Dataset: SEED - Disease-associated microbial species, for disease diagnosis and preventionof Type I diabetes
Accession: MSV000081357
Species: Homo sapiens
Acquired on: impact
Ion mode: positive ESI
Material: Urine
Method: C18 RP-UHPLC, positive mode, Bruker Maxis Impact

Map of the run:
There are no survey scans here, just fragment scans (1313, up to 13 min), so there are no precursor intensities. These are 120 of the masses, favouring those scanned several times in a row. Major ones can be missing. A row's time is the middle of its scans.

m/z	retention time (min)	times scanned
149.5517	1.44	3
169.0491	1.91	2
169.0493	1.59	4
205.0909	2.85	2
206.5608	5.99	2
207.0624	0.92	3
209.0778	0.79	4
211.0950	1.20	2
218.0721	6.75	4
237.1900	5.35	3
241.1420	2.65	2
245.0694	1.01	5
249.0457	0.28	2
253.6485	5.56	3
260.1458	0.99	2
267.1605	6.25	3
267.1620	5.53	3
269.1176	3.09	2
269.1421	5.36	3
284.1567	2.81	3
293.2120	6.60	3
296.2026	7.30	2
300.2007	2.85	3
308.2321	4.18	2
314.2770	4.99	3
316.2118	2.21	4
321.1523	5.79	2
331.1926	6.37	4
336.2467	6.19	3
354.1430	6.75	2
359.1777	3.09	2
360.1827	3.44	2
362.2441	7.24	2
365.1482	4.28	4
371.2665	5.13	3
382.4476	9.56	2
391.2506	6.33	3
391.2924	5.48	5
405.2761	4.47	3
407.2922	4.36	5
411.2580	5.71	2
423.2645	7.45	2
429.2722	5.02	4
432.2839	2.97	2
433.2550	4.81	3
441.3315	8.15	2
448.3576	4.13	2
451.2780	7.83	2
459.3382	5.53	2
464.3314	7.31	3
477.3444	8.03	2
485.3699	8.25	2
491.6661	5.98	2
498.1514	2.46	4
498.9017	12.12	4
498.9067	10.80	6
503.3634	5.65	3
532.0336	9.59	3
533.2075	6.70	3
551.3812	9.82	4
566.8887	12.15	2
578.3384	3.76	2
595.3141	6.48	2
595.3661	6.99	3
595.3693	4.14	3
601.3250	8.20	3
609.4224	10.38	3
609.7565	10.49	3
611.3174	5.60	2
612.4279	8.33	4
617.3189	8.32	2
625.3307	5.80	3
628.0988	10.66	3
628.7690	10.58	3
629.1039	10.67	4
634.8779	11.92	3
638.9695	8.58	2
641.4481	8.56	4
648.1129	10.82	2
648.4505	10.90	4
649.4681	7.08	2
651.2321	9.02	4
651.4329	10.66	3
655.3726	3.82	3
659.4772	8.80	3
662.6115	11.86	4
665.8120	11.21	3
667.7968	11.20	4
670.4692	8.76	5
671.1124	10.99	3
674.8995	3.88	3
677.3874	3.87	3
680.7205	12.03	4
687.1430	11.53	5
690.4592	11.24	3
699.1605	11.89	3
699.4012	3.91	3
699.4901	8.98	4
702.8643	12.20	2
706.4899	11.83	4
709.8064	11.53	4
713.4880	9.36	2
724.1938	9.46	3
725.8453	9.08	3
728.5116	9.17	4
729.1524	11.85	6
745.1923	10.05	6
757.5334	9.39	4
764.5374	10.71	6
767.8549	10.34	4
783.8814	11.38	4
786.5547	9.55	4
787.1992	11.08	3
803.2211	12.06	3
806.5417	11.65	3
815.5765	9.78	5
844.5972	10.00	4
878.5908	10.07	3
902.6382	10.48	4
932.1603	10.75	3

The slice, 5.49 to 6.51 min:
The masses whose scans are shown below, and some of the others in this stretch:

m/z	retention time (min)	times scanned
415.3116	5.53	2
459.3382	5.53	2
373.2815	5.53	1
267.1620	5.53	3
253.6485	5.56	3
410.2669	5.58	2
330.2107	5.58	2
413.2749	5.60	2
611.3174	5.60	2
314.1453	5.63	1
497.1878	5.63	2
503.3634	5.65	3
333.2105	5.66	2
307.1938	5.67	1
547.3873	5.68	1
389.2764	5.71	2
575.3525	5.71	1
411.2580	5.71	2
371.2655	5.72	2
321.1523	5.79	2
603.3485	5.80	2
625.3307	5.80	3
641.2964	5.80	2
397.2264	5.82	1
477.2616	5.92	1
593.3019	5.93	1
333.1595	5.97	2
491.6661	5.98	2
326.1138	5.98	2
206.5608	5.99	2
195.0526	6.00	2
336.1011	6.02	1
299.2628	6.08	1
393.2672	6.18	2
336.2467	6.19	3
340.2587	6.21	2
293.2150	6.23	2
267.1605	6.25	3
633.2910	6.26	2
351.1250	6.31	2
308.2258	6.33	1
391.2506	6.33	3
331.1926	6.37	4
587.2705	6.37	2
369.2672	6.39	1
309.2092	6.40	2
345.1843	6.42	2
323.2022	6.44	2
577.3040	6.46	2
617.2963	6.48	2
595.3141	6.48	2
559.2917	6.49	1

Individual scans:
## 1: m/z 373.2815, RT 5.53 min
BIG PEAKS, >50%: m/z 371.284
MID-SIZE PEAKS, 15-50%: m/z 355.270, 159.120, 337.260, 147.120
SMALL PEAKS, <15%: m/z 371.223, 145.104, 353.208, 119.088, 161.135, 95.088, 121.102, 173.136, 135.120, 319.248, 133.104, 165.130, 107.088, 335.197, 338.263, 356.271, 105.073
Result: Losses from the precursor: H2O to 355.270, 2 H2O to 337.260. Low-mass fragments fit 107.088 C8H11+. No formula scored well. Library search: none.

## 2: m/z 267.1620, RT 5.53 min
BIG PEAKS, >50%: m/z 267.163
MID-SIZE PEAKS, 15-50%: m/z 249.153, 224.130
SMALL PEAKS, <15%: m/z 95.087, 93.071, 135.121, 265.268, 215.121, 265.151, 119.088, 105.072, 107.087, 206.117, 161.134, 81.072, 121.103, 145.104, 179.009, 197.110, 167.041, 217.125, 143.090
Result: Losses from the precursor: H2O to 249.153, C5H8O4 to 135.121, C6H10O4 to 121.103. Low-mass fragments fit 121.103 C9H13+, 107.087 C8H11+, 95.087 C7H11+, 93.071 C7H9+, 81.072 C6H9+. No formula scored well. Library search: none.

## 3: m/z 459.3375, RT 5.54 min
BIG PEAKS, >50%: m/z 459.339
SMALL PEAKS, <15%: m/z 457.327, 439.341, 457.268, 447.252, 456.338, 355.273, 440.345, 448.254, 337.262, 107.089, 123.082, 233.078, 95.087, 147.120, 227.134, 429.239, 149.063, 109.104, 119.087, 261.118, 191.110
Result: Low-mass fragments fit 95.087 C7H11+. No formula scored well. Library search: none.

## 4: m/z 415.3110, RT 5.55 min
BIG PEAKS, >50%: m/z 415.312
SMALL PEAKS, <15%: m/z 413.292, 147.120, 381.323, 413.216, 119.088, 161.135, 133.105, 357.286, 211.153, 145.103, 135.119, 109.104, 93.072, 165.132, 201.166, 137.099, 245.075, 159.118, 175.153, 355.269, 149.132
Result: Losses from the precursor: H2S to 381.323. Low-mass fragments fit 93.072 C7H9+. No formula scored well. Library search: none.

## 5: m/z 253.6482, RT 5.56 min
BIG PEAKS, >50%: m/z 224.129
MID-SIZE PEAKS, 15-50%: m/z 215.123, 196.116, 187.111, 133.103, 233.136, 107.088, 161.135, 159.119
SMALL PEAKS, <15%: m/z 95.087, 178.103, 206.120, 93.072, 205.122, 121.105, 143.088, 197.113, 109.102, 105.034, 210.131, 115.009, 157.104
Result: No formula scored well. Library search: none.

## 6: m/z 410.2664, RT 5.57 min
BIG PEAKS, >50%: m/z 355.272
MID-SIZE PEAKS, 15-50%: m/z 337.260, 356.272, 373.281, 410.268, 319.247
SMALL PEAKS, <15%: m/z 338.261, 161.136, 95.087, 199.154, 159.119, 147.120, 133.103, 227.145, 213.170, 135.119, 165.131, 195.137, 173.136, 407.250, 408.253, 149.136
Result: Low-mass fragments fit 95.087 C7H11+. No formula scored well. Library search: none.

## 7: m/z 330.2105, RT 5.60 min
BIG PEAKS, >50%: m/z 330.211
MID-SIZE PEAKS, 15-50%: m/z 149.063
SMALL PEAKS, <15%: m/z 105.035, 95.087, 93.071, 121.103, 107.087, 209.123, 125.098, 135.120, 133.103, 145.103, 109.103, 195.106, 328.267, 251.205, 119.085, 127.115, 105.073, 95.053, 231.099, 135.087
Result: Ion formula probably C20H28NO3+. This scan alone may not settle the call.

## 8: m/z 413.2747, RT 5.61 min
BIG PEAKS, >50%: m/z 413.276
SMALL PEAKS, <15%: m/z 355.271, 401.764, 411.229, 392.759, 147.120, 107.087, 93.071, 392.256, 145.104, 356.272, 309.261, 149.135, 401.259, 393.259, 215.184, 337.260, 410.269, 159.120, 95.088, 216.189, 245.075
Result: Low-mass fragments fit 107.087 C8H11+, 93.071 C7H9+. No formula scored well. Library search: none.

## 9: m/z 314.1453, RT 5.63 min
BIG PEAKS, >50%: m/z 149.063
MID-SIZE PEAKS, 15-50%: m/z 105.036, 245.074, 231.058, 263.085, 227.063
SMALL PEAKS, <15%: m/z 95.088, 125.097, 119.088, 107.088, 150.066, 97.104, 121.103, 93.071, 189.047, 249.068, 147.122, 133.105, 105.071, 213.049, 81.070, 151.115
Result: Low-mass fragments fit 121.103 C9H13+, 95.088 C7H11+, 93.071 C7H9+. No formula scored well. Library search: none.

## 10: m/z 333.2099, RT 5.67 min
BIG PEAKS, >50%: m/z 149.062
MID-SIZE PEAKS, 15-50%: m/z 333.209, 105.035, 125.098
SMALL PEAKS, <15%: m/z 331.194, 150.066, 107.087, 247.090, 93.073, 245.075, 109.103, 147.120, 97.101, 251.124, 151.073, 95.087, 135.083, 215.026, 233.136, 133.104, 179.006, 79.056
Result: Ion formula probably C20H29O4+. This scan alone may not settle the call. Much of the strong signal is not assigned to this ion.

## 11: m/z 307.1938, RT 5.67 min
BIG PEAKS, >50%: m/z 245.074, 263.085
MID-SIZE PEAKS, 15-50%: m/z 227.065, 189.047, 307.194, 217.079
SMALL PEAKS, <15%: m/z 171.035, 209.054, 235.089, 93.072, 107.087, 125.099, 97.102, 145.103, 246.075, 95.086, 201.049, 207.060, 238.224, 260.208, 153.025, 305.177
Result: Low-mass fragments fit 107.087 C8H11+, 97.102 C7H13+, 95.086 C7H11+. No formula scored well. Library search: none.

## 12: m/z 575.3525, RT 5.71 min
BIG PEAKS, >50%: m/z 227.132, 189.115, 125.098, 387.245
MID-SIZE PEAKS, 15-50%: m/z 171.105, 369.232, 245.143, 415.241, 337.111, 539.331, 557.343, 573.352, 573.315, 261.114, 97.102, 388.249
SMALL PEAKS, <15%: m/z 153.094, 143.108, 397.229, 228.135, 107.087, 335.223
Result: Losses from the precursor: H2O to 557.343, 2 H2O to 539.331. Low-mass fragments fit 125.098 C8H13O+, 107.087 C8H11+, 97.102 C7H13+. No formula scored well. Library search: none.

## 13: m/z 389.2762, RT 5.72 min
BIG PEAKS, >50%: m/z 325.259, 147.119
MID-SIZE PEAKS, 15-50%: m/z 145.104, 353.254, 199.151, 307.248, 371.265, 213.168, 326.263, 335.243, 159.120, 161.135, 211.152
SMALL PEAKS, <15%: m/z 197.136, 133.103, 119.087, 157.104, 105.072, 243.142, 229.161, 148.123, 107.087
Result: Losses from the precursor: H2O to 371.265, 2 H2O to 353.254, 3 H2O to 335.243, CH2O2 + H2O to 325.259. Low-mass fragments fit 107.087 C8H11+. No formula scored well. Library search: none.

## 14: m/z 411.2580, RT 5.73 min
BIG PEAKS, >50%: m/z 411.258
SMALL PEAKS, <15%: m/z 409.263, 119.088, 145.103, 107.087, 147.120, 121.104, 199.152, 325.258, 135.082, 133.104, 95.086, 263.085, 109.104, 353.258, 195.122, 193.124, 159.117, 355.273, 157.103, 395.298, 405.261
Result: Losses from the precursor: C3H2O3 to 325.258. Low-mass fragments fit 107.087 C8H11+. No formula scored well. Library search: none.

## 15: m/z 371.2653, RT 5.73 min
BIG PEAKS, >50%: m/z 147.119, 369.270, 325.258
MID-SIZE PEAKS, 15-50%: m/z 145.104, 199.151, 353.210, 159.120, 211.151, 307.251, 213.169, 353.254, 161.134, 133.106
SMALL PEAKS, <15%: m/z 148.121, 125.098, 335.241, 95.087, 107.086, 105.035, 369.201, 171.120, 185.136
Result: Losses from the precursor: H2O to 353.254, 2 H2O to 335.241, CH2O2 to 325.258, CH2O2 + H2O to 307.251. Low-mass fragments fit 107.086 C8H11+, 95.087 C7H11+. No formula scored well. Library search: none.

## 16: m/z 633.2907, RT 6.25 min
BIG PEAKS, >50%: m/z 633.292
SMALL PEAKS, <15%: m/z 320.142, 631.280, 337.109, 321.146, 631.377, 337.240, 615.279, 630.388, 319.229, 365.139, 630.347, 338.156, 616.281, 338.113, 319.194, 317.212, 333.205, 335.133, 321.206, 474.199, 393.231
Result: Losses from the precursor: H2O to 615.279. Tentative formulas, best first: C33H45O12+, score 0.59; C26H50O15P+, score 0.27; C31H46NaO12+, score 0.11. If right, neutral C33H44O12, [M+H]+. Under C33H45O12+: fragments: 615.279 C33H43O11+, 393.231 C22H33O6+, 365.139 C22H21O5+, 337.240 C20H33O4+, 337.109 C20H17O5+, 335.133 C14H23O9+, 333.205 C20H29O4+, 321.206 C19H29O4+, 319.229 C20H31O3+, 319.194 C19H27O4+, 317.212 C20H29O3+. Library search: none.

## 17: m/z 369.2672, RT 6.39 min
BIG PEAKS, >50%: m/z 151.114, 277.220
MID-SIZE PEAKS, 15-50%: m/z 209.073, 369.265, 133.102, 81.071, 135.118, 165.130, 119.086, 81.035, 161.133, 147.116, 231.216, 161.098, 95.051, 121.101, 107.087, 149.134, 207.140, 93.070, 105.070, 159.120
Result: A weak lead: MG 18:3;O, C21H36O5, [M+H]+. Confidence 0.70.
Peaks:
- 369.265 = C21H37O5+ (precursor)
- 207.140 = C13H19O2+ (loss of C8H18O3)
- 161.133 = C12H17+
- 161.098 = C11H13O+
- 151.114 = C10H15O+
- 149.134 = C11H17+
- 147.116 = C11H15+
- 135.118 = C10H15+
- 133.102 = C10H13+
- 121.101 = C9H13+
- 119.086 = C9H11+
- 107.087 = C8H11+
- 105.070 = C8H9+
- 95.051 = C6H7O+
- 93.070 = C7H9+
- 81.071 = C6H9+
- 81.035 = C5H5O+

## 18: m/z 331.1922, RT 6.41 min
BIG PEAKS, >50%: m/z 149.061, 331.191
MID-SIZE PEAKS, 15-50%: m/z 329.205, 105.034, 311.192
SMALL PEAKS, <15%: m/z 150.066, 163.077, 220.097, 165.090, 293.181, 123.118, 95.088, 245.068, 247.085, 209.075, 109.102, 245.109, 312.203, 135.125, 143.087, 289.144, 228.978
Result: Ion formula probably C20H27O4+. This scan alone may not settle the call. Confidence 0.79.
Peaks:
- 331.191 = C20H27O4+ (precursor)
- 165.090 = C10H13O2+ (loss of C10H14O2)
- 163.077 = C10H11O2+ (loss of C10H16O2)
- 149.061 = C9H9O2+ (loss of C11H18O2)
- 105.034 = C7H5O+

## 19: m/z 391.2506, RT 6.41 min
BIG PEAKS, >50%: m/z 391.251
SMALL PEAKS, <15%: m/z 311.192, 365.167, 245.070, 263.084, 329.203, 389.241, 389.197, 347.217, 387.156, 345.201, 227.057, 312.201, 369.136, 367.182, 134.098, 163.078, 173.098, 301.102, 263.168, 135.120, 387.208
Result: Elutes with scan 17, and together they fit one molecule, C21H36O5, as [M+H]+ there and [M+Na]+ here. So this ion is probably C21H36NaO5+.

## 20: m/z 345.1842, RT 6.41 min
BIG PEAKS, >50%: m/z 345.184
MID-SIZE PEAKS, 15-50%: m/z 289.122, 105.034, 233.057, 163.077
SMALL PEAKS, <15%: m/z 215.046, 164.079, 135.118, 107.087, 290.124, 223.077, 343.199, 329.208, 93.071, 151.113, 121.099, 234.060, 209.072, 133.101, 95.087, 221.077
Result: Ion formula probably C15H31NaO5P+. Confidence 0.73. Likely class: Organic phosphonic acids and derivatives. This scan alone may not settle the call.
Peaks:
- 345.184 = C15H31NaO5P+ (precursor)
- 233.057 = C7H15NaO5P+ (loss of C8H16)
- 215.046 = C7H13NaO4P+ (loss of C8H18O)
- 163.077 = C10H11O2+
- 151.113 = C10H15O+
- 135.118 = C10H15+
- 107.087 = C8H11+
- 105.034 = C7H5O+
- 93.071 = C7H9+
Structure candidates for C15H31O5P [M+Na]+, most likely first:
- butyl 3-dibutoxyphosphorylpropanoate, CCCCOC(=O)CCP(=O)(OCCCC)OCCCC: 29%
- butyl 2-dibutoxyphosphorylpropanoate, CCCCOC(=O)C(C)P(=O)(OCCCC)OCCCC: 4%
- something else: 67%

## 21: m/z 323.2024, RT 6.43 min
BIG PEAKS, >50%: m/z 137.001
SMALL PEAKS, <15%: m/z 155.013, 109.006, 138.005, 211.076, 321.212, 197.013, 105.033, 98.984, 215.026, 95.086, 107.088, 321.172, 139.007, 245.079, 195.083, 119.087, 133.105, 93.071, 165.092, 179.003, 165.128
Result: Ion formula probably C15H32O5P+. This scan alone may not settle the call. Confidence 0.69.
Peaks:
- 137.001 = C3H6O4P+ (loss of C12H26O)
- 109.006 = C2H6O3P+
Structure candidates for C15H31O5P [M+H]+, most likely first:
- butyl 3-dibutoxyphosphorylpropanoate, CCCCOC(=O)CCP(=O)(OCCCC)OCCCC: 22%
- butyl 2-dibutoxyphosphorylpropanoate, CCCCOC(=O)C(C)P(=O)(OCCCC)OCCCC: 4%
- something else: 74%

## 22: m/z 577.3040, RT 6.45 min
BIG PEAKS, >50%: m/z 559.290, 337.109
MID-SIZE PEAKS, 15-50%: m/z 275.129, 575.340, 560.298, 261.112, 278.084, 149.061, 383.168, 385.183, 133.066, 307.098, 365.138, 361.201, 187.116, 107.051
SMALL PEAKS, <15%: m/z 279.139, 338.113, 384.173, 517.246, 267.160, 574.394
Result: Losses from the precursor: H2O to 559.290. Tentative formulas, best first: C32H41N4O6+, score 0.13. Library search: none.

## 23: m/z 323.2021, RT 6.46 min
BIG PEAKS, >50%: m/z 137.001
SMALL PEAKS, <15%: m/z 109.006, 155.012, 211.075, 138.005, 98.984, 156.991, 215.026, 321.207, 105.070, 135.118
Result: Ion formula probably C15H32O5P+. This scan alone may not settle the call. Confidence 0.68.
Peaks:
- 137.001 = C3H6O4P+ (loss of C12H26O)
- 109.006 = C2H6O3P+
Structure candidates for C15H31O5P [M+H]+, most likely first:
- butyl 3-dibutoxyphosphorylpropanoate, CCCCOC(=O)CCP(=O)(OCCCC)OCCCC: 22%
- butyl 2-dibutoxyphosphorylpropanoate, CCCCOC(=O)C(C)P(=O)(OCCCC)OCCCC: 4%
- something else: 74%

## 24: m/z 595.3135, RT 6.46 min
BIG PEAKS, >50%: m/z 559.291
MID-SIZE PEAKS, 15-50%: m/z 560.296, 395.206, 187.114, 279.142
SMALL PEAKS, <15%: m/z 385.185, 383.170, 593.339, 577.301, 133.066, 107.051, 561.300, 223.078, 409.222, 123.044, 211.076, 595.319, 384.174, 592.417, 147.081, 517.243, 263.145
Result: Ion formula probably C38H43O6+. Confidence 0.59.
Peaks:
- 577.301 = C38H41O5+ (loss of H2O)
- 559.291 = C38H39O4+ (loss of 2 H2O)
- 517.243 = C35H33O4+
- 409.222 = C29H29O2+ (loss of C9H14O4)
- 385.185 = C26H25O3+
- 263.145 = C19H19O+
- 223.078 = C15H11O2+
- 211.076 = C14H11O2+
- 147.081 = C10H11O+
- 133.066 = C9H9O+
- 123.044 = C7H7O2+
- 107.051 = C7H7O+

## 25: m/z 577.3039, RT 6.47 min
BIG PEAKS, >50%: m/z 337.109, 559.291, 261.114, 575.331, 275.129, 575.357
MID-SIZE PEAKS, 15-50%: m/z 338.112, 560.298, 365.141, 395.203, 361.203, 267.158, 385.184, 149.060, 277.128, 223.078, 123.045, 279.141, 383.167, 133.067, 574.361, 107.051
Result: Losses from the precursor: H2O to 559.291. Tentative formulas, best first: C32H41N4O6+, score 0.16. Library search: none.

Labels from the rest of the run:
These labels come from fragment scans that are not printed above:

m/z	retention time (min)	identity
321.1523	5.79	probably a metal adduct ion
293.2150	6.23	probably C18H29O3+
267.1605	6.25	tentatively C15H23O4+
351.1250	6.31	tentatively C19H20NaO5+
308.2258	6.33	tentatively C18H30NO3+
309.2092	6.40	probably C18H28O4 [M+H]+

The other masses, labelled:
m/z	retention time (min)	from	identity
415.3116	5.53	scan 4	unassigned
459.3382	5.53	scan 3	unassigned
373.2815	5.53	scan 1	unassigned
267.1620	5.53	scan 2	unassigned
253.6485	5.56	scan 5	unassigned
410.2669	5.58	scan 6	unassigned
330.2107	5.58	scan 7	tentatively C20H28NO3+
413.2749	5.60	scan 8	unassigned
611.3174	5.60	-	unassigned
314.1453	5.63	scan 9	unassigned
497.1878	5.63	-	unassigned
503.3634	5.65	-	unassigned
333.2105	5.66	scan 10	tentatively C20H29O4+ (the spectrum may be mixed)
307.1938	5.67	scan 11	unassigned
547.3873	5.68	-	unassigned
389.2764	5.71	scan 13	unassigned
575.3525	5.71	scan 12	unassigned
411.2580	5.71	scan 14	unassigned
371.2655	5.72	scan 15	unassigned
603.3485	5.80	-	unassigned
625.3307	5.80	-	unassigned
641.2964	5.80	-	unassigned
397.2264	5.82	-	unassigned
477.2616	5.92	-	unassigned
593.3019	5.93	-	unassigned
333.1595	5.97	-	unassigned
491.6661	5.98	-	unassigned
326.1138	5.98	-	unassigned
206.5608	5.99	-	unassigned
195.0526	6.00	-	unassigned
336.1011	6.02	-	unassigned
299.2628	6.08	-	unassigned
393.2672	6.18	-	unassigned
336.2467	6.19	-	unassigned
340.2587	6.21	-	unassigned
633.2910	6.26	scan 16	unassigned
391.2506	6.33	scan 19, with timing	probably [M+Na]+ of the molecule that gives 369.2672 (tentatively MG 18:3;O)
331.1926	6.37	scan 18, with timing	tentatively C20H27O4+, though it may just be [M+Na]+ of the molecule that gives 309.2092 (C18H28O4)
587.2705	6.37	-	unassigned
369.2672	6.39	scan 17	tentatively MG 18:3;O, C21H36O5 [M+H]+
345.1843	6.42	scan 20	tentatively C15H31NaO5P+
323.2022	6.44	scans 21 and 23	tentatively C15H32O5P+
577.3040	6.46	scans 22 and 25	unassigned
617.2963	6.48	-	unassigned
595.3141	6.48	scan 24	tentatively C38H43O6+
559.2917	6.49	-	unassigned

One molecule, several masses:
- At 6.39 min, 2 masses probably come from one molecule, tentatively MG 18:3;O (C21H36O5): 369.2672 [M+H]+ and 391.2506 [M+Na]+.